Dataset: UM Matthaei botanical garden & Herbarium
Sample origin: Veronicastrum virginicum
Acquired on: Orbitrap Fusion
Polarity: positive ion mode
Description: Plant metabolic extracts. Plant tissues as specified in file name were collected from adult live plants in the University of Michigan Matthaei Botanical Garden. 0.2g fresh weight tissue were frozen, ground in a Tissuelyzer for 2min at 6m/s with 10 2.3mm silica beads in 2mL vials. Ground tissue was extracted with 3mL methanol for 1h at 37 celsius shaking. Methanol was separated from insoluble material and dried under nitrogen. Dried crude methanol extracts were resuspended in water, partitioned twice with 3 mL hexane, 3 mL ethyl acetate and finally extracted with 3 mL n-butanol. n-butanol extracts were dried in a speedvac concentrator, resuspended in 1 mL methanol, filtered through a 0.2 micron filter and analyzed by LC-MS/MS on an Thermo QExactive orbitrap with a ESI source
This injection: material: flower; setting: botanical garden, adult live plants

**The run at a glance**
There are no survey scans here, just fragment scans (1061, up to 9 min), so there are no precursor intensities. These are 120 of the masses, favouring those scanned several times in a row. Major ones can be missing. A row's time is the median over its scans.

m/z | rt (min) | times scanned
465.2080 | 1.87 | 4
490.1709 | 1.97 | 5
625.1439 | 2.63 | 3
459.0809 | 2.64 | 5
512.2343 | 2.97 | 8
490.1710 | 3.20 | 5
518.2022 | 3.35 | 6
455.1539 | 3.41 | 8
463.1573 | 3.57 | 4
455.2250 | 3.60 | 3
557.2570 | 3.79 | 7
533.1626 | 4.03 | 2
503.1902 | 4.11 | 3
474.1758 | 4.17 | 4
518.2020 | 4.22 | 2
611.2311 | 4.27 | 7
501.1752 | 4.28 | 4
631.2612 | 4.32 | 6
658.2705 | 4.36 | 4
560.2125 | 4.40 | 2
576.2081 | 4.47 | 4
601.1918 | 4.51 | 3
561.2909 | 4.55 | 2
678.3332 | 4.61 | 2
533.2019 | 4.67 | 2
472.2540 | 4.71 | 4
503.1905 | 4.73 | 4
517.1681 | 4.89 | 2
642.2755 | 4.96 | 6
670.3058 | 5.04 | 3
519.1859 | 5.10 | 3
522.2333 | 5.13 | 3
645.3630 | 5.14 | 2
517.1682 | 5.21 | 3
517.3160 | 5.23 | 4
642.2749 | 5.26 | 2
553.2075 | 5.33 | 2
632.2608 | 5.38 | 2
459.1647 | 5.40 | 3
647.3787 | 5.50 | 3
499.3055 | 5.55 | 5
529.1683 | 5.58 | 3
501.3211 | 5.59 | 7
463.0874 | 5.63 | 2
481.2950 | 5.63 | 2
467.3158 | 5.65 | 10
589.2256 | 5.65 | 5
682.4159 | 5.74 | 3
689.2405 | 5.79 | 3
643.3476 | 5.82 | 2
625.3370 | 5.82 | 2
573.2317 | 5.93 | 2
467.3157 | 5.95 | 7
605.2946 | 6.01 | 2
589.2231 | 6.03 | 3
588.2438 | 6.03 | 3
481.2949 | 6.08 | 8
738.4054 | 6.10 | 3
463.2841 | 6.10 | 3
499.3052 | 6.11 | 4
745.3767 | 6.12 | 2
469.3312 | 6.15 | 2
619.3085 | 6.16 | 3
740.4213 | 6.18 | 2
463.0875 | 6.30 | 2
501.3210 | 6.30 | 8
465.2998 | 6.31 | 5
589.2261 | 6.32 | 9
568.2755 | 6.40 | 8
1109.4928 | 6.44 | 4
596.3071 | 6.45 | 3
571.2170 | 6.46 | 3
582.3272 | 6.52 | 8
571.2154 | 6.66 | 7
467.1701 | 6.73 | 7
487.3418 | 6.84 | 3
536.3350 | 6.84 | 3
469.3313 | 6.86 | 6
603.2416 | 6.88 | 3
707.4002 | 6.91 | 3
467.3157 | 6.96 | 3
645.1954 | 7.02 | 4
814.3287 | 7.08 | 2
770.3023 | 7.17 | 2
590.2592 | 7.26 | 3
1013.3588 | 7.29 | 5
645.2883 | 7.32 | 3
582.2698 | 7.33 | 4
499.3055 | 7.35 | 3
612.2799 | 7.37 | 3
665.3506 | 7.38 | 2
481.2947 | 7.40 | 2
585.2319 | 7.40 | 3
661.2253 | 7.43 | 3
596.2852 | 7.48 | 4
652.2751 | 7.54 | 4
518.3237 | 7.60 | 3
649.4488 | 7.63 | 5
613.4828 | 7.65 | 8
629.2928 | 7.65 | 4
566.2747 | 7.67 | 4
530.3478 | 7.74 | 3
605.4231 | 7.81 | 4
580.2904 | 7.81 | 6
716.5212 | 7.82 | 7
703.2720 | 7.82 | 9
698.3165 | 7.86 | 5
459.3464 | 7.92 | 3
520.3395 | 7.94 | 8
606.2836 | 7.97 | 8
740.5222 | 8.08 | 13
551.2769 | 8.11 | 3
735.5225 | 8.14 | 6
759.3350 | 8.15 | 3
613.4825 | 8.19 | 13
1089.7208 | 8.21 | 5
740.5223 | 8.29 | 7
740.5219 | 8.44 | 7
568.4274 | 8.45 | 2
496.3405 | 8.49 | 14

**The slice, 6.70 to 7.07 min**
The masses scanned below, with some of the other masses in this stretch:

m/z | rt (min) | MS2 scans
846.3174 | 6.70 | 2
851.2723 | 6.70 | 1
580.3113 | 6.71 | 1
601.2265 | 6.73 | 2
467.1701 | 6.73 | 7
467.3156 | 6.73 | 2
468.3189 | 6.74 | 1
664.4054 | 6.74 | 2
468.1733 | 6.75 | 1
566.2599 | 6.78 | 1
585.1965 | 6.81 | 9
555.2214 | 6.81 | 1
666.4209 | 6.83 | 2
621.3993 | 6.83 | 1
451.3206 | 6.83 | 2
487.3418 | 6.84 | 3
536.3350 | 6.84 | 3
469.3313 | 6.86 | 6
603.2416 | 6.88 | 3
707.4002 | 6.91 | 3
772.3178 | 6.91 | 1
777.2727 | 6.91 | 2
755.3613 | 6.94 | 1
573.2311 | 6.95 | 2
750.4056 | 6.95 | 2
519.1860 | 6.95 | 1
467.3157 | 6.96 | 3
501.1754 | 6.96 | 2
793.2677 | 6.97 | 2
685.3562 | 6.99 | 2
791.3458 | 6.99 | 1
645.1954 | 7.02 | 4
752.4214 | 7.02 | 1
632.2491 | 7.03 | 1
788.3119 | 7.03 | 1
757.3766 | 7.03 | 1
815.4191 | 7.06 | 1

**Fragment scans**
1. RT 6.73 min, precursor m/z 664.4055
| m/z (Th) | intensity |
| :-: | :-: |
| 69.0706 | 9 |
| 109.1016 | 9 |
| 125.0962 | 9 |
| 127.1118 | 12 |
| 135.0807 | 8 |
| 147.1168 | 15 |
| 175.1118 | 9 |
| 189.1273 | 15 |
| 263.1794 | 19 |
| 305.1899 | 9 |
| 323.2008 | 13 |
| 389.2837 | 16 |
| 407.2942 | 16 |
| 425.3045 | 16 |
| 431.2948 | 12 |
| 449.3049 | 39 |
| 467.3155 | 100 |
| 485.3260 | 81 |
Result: Ion C36H58NO10+, likely [M+NH4]+ of C36H54O10; structure open. (p = 0.99). Class: Steroids and steroid derivatives.
Assigned peaks: 69.0706: C5H9+; 109.1016: C8H13+; 125.0962: C8H13O+; 127.1118: C8H15O+; 135.0807: C9H11O+; 147.1168: C11H15+; 175.1118: C12H15O+; 189.1273: C13H17O+; 263.1794: C20H23+; 305.1899: C22H25O+; 323.2008: C22H27O2+; 407.2942: C28H39O2+; 425.3045: C28H41O3+; 467.3155: C30H43O4+; 485.3260: C30H45O5+

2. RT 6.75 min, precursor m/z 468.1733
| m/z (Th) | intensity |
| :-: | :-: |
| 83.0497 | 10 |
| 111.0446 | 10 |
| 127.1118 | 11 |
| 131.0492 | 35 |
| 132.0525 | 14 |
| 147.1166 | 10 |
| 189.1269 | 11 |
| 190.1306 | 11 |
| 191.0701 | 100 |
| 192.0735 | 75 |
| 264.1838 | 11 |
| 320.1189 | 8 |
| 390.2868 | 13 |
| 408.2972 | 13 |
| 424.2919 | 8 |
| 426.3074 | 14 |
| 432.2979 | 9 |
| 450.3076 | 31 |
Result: Tentative composition C26H27O8+. The selected precursor is its M+1 isotope peak.

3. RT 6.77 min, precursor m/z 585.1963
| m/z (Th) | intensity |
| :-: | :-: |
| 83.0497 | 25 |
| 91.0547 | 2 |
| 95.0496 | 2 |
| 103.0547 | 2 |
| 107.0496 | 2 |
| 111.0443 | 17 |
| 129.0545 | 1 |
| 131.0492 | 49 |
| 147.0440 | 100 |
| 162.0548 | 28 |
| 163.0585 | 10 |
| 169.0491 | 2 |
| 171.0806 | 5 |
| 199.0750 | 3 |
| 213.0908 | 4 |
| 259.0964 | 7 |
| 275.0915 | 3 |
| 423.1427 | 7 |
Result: Composition C30H33O12+; not identified further. (p = 0.99).
Assigned peaks: 83.0497: C5H7O+; 111.0443: C6H7O2+; 147.0440: C9H7O2+; 171.0806: C12H11O+; 213.0908: C14H13O2+; 259.0964: C15H15O4+; 423.1427: C24H23O7+

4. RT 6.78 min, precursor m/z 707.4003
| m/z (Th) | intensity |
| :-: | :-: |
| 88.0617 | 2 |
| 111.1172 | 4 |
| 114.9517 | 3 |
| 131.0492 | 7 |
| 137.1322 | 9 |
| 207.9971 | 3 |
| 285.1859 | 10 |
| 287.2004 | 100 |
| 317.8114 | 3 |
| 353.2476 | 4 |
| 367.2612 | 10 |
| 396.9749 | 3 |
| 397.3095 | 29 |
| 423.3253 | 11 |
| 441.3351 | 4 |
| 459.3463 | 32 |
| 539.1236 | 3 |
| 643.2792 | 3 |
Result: Tentative composition C38H59O12+. (p = 0.51).
Assigned peaks: 111.1172: C8H15+; 137.1322: C10H17+; 285.1859: C19H25O2+; 287.2004: C19H27O2+; 397.3095: C27H41O2+; 423.3253: C29H43O2+; 441.3351: C29H45O3+; 459.3463: C29H47O4+

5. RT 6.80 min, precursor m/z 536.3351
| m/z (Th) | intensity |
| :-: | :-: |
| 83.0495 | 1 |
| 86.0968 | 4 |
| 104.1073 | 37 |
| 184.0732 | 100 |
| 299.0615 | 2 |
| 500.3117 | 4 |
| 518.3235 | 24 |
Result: Tentatively the lipid LPC 18:2;O (C26H50NO8P, [M+H]+). (p = 0.95).
Assigned peaks: 104.1073: C5H14NO+; 184.0732: C5H15NO4P+; 518.3235: C26H49NO7P+ loss of H2O

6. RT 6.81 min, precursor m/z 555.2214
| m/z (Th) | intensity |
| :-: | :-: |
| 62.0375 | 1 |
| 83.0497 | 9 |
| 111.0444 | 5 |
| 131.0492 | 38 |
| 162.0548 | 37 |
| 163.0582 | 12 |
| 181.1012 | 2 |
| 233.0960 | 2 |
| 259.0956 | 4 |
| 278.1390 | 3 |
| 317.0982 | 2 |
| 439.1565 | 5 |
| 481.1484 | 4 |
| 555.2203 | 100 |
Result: By mass alone: 111.0444 C6H7O2+, 83.0497 C5H7O+.

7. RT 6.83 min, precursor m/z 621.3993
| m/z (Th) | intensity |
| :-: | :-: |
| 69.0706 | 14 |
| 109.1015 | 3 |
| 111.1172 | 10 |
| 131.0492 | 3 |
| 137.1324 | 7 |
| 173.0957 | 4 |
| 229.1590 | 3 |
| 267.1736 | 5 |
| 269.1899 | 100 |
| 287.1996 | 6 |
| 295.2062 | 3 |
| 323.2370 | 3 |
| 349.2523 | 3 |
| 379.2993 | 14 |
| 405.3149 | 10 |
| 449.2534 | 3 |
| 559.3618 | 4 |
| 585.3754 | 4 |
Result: Composition C35H57O9+; not identified further. (p = 0.91).
Assigned peaks: 69.0706: C5H9+; 111.1172: C8H15+; 137.1324: C10H17+; 267.1736: C19H23O+; 269.1899: C19H25O+; 379.2993: C27H39O+

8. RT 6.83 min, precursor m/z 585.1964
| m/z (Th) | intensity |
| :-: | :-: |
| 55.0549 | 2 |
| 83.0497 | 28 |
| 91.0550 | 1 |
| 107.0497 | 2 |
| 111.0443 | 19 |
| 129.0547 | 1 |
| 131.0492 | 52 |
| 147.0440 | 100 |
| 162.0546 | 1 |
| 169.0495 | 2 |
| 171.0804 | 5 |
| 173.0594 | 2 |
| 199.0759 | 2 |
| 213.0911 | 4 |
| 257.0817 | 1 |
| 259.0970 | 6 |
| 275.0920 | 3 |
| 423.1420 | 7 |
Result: Composition C30H33O12+; not identified further. (p = 0.99).
Assigned peaks: 83.0497: C5H7O+; 111.0443: C6H7O2+; 147.0440: C9H7O2+; 171.0804: C12H11O+; 213.0911: C14H13O2+; 259.0970: C15H15O4+

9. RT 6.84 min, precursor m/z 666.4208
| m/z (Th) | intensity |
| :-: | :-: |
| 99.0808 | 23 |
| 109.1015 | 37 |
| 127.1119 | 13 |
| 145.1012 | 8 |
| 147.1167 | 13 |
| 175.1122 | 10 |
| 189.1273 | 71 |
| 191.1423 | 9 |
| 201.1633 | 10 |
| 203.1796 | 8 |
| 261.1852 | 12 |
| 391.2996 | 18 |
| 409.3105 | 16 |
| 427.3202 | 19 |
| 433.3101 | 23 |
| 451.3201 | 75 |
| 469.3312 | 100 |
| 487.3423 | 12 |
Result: Ion C36H60NO10+, likely [M+NH4]+ of C36H56O10; structure open. (p = 0.98). Class: Steroids and steroid derivatives.
Assigned peaks: 99.0808: C6H11O+; 109.1015: C8H13+; 127.1119: C8H15O+; 145.1012: C11H13+; 147.1167: C11H15+; 175.1122: C12H15O+; 189.1273: C13H17O+; 201.1633: C15H21+; 203.1796: C15H23+; 261.1852: C17H25O2+; 409.3105: C28H41O2+; 427.3202: C28H43O3+; 469.3312: C30H45O4+; 487.3423: C30H47O5+

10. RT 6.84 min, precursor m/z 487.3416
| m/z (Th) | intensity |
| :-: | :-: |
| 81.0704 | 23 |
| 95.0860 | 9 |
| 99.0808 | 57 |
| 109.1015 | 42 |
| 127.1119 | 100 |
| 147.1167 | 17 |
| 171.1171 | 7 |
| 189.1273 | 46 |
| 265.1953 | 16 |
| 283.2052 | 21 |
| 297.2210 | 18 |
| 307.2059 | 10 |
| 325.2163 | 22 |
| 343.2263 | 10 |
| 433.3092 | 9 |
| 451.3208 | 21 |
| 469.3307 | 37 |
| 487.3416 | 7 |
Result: Composition C30H47O5+; not identified further. (p = 1.00).
Assigned peaks: 81.0704: C6H9+; 95.0860: C7H11+; 99.0808: C6H11O+; 109.1015: C8H13+; 127.1119: C8H15O+; 147.1167: C11H15+; 171.1171: C13H15+; 189.1273: C13H17O+; 265.1953: C20H25+; 283.2052: C20H27O+; 297.2210: C21H29O+; 325.2163: C22H29O2+; 343.2263: C22H31O3+; 433.3092: C30H41O2+ loss of 3 H2O; 451.3208: C30H43O3+ loss of 2 H2O; 469.3307: C30H45O4+ loss of H2O; 487.3416: C30H47O5+ (precursor)

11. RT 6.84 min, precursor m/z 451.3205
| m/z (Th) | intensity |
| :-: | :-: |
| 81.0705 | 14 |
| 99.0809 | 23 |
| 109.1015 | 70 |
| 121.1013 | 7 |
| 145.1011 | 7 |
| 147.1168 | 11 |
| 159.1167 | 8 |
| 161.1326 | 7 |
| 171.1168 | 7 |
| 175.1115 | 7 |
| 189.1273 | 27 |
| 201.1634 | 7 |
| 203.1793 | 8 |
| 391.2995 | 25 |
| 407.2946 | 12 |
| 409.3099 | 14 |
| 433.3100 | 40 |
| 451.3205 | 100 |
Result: Composition C30H43O3+; not identified further. (p = 0.99).
Assigned peaks: 81.0705: C6H9+; 99.0809: C6H11O+; 109.1015: C8H13+; 121.1013: C9H13+; 145.1011: C11H13+; 147.1168: C11H15+; 159.1167: C12H15+; 161.1326: C12H17+; 171.1168: C13H15+; 175.1115: C12H15O+; 189.1273: C13H17O+; 201.1634: C15H21+; 203.1793: C15H23+; 391.2995: C28H39O+ loss of C2H4O2; 407.2946: C28H39O2+ loss of C2H4O; 409.3099: C28H41O2+ loss of C2H2O; 433.3100: C30H41O2+ loss of H2O; 451.3205: C30H43O3+ (precursor)

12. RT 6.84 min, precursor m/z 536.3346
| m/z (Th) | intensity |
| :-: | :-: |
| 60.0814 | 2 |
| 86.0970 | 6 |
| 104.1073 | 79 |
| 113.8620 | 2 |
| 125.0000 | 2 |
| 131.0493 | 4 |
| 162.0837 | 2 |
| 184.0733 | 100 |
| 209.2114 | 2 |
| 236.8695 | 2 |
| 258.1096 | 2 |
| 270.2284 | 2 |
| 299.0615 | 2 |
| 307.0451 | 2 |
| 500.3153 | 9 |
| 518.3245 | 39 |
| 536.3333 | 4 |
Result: Tentatively the lipid LPC 18:2;O (C26H50NO8P, [M+H]+). (p = 0.94).
Assigned peaks: 86.0970: C5H12N+; 104.1073: C5H14NO+; 184.0733: C5H15NO4P+; 500.3153: C26H47NO6P+ loss of 2 H2O; 518.3245: C26H49NO7P+ loss of H2O; 536.3333: C26H51NO8P+ (precursor)

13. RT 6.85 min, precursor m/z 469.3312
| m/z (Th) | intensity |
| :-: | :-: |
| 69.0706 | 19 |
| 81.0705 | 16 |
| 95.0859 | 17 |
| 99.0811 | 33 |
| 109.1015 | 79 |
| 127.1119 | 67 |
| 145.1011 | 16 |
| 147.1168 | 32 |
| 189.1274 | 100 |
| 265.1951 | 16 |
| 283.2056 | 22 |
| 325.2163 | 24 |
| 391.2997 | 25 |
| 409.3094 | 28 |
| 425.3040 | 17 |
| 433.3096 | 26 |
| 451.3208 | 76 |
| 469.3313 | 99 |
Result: Composition C30H45O4+; not identified further. (p = 1.00).
Assigned peaks: 69.0706: C5H9+; 81.0705: C6H9+; 95.0859: C7H11+; 99.0811: C6H11O+; 109.1015: C8H13+; 127.1119: C8H15O+; 145.1011: C11H13+; 147.1168: C11H15+; 189.1274: C13H17O+; 265.1951: C20H25+; 283.2056: C20H27O+; 325.2163: C22H29O2+; 391.2997: C28H39O+ loss of C2H6O3; 409.3094: C28H41O2+ loss of C2H4O2; 425.3040: C28H41O3+ loss of C2H4O; 433.3096: C30H41O2+ loss of 2 H2O; 451.3208: C30H43O3+ loss of H2O; 469.3313: C30H45O4+ (precursor)

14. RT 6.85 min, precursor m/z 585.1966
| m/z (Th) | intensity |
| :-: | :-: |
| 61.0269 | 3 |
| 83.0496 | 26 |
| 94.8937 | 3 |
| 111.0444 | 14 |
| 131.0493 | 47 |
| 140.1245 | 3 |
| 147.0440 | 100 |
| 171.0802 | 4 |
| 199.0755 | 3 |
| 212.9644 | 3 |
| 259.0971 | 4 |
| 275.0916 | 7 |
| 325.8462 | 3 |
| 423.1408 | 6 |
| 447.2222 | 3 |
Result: Composition C30H33O12+; not identified further. (p = 0.99).
Assigned peaks: 83.0496: C5H7O+; 111.0444: C6H7O2+; 147.0440: C9H7O2+; 171.0802: C12H11O+; 259.0971: C15H15O4+; 275.0916: C15H15O5+

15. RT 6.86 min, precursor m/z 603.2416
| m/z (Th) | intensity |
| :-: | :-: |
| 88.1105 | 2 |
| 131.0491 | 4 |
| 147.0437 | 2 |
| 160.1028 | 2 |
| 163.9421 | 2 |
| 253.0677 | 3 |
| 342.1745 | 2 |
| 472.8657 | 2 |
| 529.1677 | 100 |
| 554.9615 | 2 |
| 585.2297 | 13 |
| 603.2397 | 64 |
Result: Tentative composition C29H40NaO12+. This scan alone may not settle the call. (p = 0.71).
Assigned peaks: 529.1677: C25H30NaO11+ loss of C4H10O; 585.2297: C29H38NaO11+ loss of H2O; 603.2397: C29H40NaO12+ (precursor)

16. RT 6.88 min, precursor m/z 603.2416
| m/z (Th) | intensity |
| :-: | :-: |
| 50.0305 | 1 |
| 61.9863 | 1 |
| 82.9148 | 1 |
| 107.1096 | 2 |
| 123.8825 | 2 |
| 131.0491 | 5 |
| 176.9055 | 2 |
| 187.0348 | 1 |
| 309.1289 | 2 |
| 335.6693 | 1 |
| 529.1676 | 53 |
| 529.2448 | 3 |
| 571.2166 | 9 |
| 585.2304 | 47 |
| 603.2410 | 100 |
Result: Ranked ion formulas (unconfirmed): C29H40NaO12+, score 0.83. Top candidate: [M+Na]+ of C29H40O12. Assuming C29H40NaO12+: peaks explained: 585.2304 C29H38NaO11+, 571.2166 C28H36NaO11+, 529.2448 C29H37O9+, 529.1676 C25H30NaO11+, 309.1289 C23H17O+. Losses from the precursor: H2O to 585.2304, CH4O to 571.2166.

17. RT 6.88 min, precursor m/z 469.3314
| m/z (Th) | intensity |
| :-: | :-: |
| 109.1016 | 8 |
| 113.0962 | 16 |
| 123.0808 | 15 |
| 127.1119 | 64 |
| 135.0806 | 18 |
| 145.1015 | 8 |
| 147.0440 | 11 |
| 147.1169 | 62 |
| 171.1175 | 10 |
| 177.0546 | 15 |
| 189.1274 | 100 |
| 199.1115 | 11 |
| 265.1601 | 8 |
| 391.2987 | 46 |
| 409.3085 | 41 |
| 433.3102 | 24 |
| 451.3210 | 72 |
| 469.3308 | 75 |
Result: Composition C30H45O4+; not identified further. (p = 1.00). Class: Steroids and steroid derivatives.
Assigned peaks: 109.1016: C8H13+; 113.0962: C7H13O+; 123.0808: C8H11O+; 127.1119: C8H15O+; 135.0806: C9H11O+; 145.1015: C11H13+; 147.0440: C9H7O2+; 147.1169: C11H15+; 171.1175: C13H15+; 177.0546: C10H9O3+; 189.1274: C13H17O+; 199.1115: C14H15O+; 265.1601: C19H21O+; 391.2987: C28H39O+ loss of C2H6O3; 433.3102: C30H41O2+ loss of 2 H2O; 451.3210: C30H43O3+ loss of H2O; 469.3308: C30H45O4+ (precursor)

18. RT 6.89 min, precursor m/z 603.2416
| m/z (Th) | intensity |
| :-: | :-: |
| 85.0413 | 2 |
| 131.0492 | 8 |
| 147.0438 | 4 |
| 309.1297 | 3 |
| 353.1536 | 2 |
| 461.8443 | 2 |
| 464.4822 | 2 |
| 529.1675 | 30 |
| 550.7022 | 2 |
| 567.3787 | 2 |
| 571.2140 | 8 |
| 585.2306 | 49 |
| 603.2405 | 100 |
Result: Ranked ion formulas (unconfirmed): C29H40NaO12+, score 0.67; C26H39N2O14+, score 0.20. Top candidate: [M+Na]+ of C29H40O12. Assuming C29H40NaO12+: assigned product ions: 585.2306 C29H38NaO11+, 571.2140 C28H36NaO11+, 529.1675 C25H30NaO11+, 309.1297 C23H17O+, 147.0438 C9H7O2+. Losses from the precursor: H2O to 585.2306.

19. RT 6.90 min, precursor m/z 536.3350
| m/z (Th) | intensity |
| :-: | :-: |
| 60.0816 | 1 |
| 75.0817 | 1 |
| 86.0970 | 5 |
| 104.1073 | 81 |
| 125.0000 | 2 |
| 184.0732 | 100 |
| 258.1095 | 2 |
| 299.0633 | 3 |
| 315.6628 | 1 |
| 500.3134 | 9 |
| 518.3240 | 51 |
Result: Tentatively the lipid LPC 18:2;O (C26H50NO8P, [M+H]+). (p = 0.95).
Assigned peaks: 86.0970: C5H12N+; 104.1073: C5H14NO+; 184.0732: C5H15NO4P+; 500.3134: C26H47NO6P+ loss of 2 H2O; 518.3240: C26H49NO7P+ loss of H2O

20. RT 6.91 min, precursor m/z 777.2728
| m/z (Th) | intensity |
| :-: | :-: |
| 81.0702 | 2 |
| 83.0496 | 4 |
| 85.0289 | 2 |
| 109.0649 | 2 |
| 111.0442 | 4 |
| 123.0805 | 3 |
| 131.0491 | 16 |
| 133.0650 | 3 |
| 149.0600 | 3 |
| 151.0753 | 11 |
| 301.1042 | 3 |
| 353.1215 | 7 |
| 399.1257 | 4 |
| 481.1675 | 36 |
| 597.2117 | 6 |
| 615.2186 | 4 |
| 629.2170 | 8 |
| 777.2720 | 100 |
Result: Losses from the precursor: C6H12O6 to 597.2117. By mass alone: 85.0289 C4H5O2+, 83.0496 C5H7O+, 81.0702 C6H9+.

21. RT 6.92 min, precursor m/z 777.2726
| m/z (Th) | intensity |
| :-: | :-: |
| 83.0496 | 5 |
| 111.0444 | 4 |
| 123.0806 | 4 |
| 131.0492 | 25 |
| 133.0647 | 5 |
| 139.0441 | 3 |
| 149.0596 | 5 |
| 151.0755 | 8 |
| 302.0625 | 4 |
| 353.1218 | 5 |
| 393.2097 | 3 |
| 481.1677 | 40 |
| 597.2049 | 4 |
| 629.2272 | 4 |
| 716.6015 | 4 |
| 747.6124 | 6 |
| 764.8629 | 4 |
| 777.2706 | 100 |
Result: By mass alone: 111.0444 C6H7O2+, 83.0496 C5H7O+.

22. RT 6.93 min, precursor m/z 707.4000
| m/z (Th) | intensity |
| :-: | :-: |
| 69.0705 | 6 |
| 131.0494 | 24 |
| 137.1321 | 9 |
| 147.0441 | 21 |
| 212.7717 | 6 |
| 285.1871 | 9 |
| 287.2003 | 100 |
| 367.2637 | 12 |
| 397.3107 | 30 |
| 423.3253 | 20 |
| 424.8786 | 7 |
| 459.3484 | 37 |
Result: Tentative composition C38H59O12+. (p = 0.51).
Assigned peaks: 69.0705: C5H9+; 137.1321: C10H17+; 147.0441: C9H7O2+; 287.2003: C19H27O2+; 367.2637: C25H35O2+; 397.3107: C27H41O2+; 423.3253: C29H43O2+; 459.3484: C29H47O4+

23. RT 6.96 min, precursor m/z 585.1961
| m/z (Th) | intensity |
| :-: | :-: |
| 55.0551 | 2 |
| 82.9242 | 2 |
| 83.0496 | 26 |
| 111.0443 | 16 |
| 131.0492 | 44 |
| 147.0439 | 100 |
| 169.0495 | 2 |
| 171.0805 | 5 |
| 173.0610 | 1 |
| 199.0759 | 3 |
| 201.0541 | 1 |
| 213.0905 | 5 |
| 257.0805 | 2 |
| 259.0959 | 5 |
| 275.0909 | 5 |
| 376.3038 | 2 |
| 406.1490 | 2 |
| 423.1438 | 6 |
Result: Composition C30H33O12+; not identified further. (p = 0.99).
Assigned peaks: 83.0496: C5H7O+; 111.0443: C6H7O2+; 147.0439: C9H7O2+; 171.0805: C12H11O+; 213.0905: C14H13O2+; 259.0959: C15H15O4+; 275.0909: C15H15O5+; 423.1438: C24H23O7+

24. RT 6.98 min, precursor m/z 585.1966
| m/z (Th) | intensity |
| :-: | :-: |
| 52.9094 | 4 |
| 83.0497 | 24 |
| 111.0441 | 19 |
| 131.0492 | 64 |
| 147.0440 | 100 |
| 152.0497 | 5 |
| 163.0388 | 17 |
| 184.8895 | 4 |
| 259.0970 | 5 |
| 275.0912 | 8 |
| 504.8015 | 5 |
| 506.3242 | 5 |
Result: Composition C30H33O12+; not identified further. (p = 0.99).
Assigned peaks: 83.0497: C5H7O+; 111.0441: C6H7O2+; 147.0440: C9H7O2+; 163.0388: C9H7O3+; 259.0970: C15H15O4+; 275.0912: C15H15O5+

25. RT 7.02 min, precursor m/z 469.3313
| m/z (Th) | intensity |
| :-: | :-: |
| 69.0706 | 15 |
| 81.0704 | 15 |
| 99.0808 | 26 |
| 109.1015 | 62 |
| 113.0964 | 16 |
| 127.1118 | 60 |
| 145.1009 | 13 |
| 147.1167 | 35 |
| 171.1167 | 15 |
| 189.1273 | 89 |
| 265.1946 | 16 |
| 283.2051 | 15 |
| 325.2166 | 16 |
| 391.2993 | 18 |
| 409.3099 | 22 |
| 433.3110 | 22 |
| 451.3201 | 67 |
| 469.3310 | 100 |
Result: Composition C30H45O4+; not identified further. (p = 1.00). Class: Steroids and steroid derivatives.
Assigned peaks: 69.0706: C5H9+; 81.0704: C6H9+; 99.0808: C6H11O+; 109.1015: C8H13+; 113.0964: C7H13O+; 127.1118: C8H15O+; 145.1009: C11H13+; 147.1167: C11H15+; 171.1167: C13H15+; 189.1273: C13H17O+; 265.1946: C20H25+; 283.2051: C20H27O+; 325.2166: C22H29O2+; 391.2993: C28H39O+ loss of C2H6O3; 409.3099: C28H41O2+ loss of C2H4O2; 433.3110: C30H41O2+ loss of 2 H2O; 451.3201: C30H43O3+ loss of H2O; 469.3310: C30H45O4+ (precursor)

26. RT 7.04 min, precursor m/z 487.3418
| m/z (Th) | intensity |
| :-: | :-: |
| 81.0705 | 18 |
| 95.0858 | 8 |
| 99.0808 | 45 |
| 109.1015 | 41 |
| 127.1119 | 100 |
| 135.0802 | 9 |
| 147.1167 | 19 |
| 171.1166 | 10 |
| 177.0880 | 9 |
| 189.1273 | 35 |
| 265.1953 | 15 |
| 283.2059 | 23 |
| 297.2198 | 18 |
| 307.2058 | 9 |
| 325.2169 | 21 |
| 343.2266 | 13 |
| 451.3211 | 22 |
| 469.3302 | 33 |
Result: Composition C30H47O5+; not identified further. (p = 1.00).
Assigned peaks: 81.0705: C6H9+; 95.0858: C7H11+; 99.0808: C6H11O+; 109.1015: C8H13+; 127.1119: C8H15O+; 135.0802: C9H11O+; 147.1167: C11H15+; 171.1166: C13H15+; 189.1273: C13H17O+; 265.1953: C20H25+; 283.2059: C20H27O+; 325.2169: C22H29O2+; 343.2266: C22H31O3+; 451.3211: C30H43O3+ loss of 2 H2O; 469.3302: C30H45O4+ loss of H2O

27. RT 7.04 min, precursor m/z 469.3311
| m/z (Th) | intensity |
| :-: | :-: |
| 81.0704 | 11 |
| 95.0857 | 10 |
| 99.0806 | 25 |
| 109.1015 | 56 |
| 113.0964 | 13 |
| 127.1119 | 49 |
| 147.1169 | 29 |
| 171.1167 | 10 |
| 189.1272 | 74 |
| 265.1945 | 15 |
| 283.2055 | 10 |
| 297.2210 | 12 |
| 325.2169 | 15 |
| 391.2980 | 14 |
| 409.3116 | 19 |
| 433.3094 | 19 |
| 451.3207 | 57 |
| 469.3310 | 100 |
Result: Composition C30H45O4+; not identified further. (p = 1.00). Class: Steroids and steroid derivatives.
Assigned peaks: 81.0704: C6H9+; 95.0857: C7H11+; 99.0806: C6H11O+; 109.1015: C8H13+; 113.0964: C7H13O+; 127.1119: C8H15O+; 147.1169: C11H15+; 171.1167: C13H15+; 189.1272: C13H17O+; 265.1945: C20H25+; 283.2055: C20H27O+; 297.2210: C21H29O+; 325.2169: C22H29O2+; 409.3116: C28H41O2+ loss of C2H4O2; 433.3094: C30H41O2+ loss of 2 H2O; 451.3207: C30H43O3+ loss of H2O; 469.3310: C30H45O4+ (precursor)

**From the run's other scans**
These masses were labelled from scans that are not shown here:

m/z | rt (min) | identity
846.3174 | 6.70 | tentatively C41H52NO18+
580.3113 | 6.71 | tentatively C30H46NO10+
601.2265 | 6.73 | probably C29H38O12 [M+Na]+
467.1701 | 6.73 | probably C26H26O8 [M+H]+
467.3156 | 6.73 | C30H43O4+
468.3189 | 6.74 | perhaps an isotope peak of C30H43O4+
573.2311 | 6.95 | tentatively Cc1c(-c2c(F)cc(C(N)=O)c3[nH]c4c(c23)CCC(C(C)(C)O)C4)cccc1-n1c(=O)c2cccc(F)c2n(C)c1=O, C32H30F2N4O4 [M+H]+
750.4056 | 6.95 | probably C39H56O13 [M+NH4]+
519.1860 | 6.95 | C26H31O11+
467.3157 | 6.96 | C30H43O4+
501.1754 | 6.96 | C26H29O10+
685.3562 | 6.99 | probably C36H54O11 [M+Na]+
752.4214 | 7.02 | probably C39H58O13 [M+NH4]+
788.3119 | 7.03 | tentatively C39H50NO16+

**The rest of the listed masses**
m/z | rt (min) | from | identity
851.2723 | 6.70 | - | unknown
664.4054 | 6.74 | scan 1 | probably C36H54O10 [M+NH4]+
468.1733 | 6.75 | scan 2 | perhaps an isotope peak of C26H27O8+
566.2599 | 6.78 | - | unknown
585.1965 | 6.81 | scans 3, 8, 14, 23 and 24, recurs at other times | C30H33O12+ (perhaps background, or a peak's tail)
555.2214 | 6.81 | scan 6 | unknown
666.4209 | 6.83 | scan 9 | probably C36H56O10 [M+NH4]+
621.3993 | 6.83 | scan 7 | C35H57O9+
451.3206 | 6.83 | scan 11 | C30H43O3+
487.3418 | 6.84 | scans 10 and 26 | C30H47O5+
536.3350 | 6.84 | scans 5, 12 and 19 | tentatively LPC 18:2;O, C26H50NO8P [M+H]+
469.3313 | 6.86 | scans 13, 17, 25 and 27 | C30H45O4+
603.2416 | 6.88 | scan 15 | tentatively C29H40NaO12+
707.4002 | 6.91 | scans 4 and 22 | tentatively C38H59O12+
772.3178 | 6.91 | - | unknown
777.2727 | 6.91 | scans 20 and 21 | unknown
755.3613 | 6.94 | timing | probably [M+Na]+ of the molecule that gives 750.4056 (C39H56O13)
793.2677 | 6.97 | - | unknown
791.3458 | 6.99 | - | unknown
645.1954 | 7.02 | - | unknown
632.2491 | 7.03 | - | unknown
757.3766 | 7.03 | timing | probably [M+Na]+ of the molecule that gives 752.4214 (C39H58O13)
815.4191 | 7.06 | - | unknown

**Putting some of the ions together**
- At 6.95 min, 2 masses probably come from one molecule, C39H56O13: 750.4056 [M+NH4]+ and 755.3613 [M+Na]+.
- At 7.02 min, 2 masses probably come from one molecule, C39H58O13: 752.4214 [M+NH4]+ and 757.3766 [M+Na]+.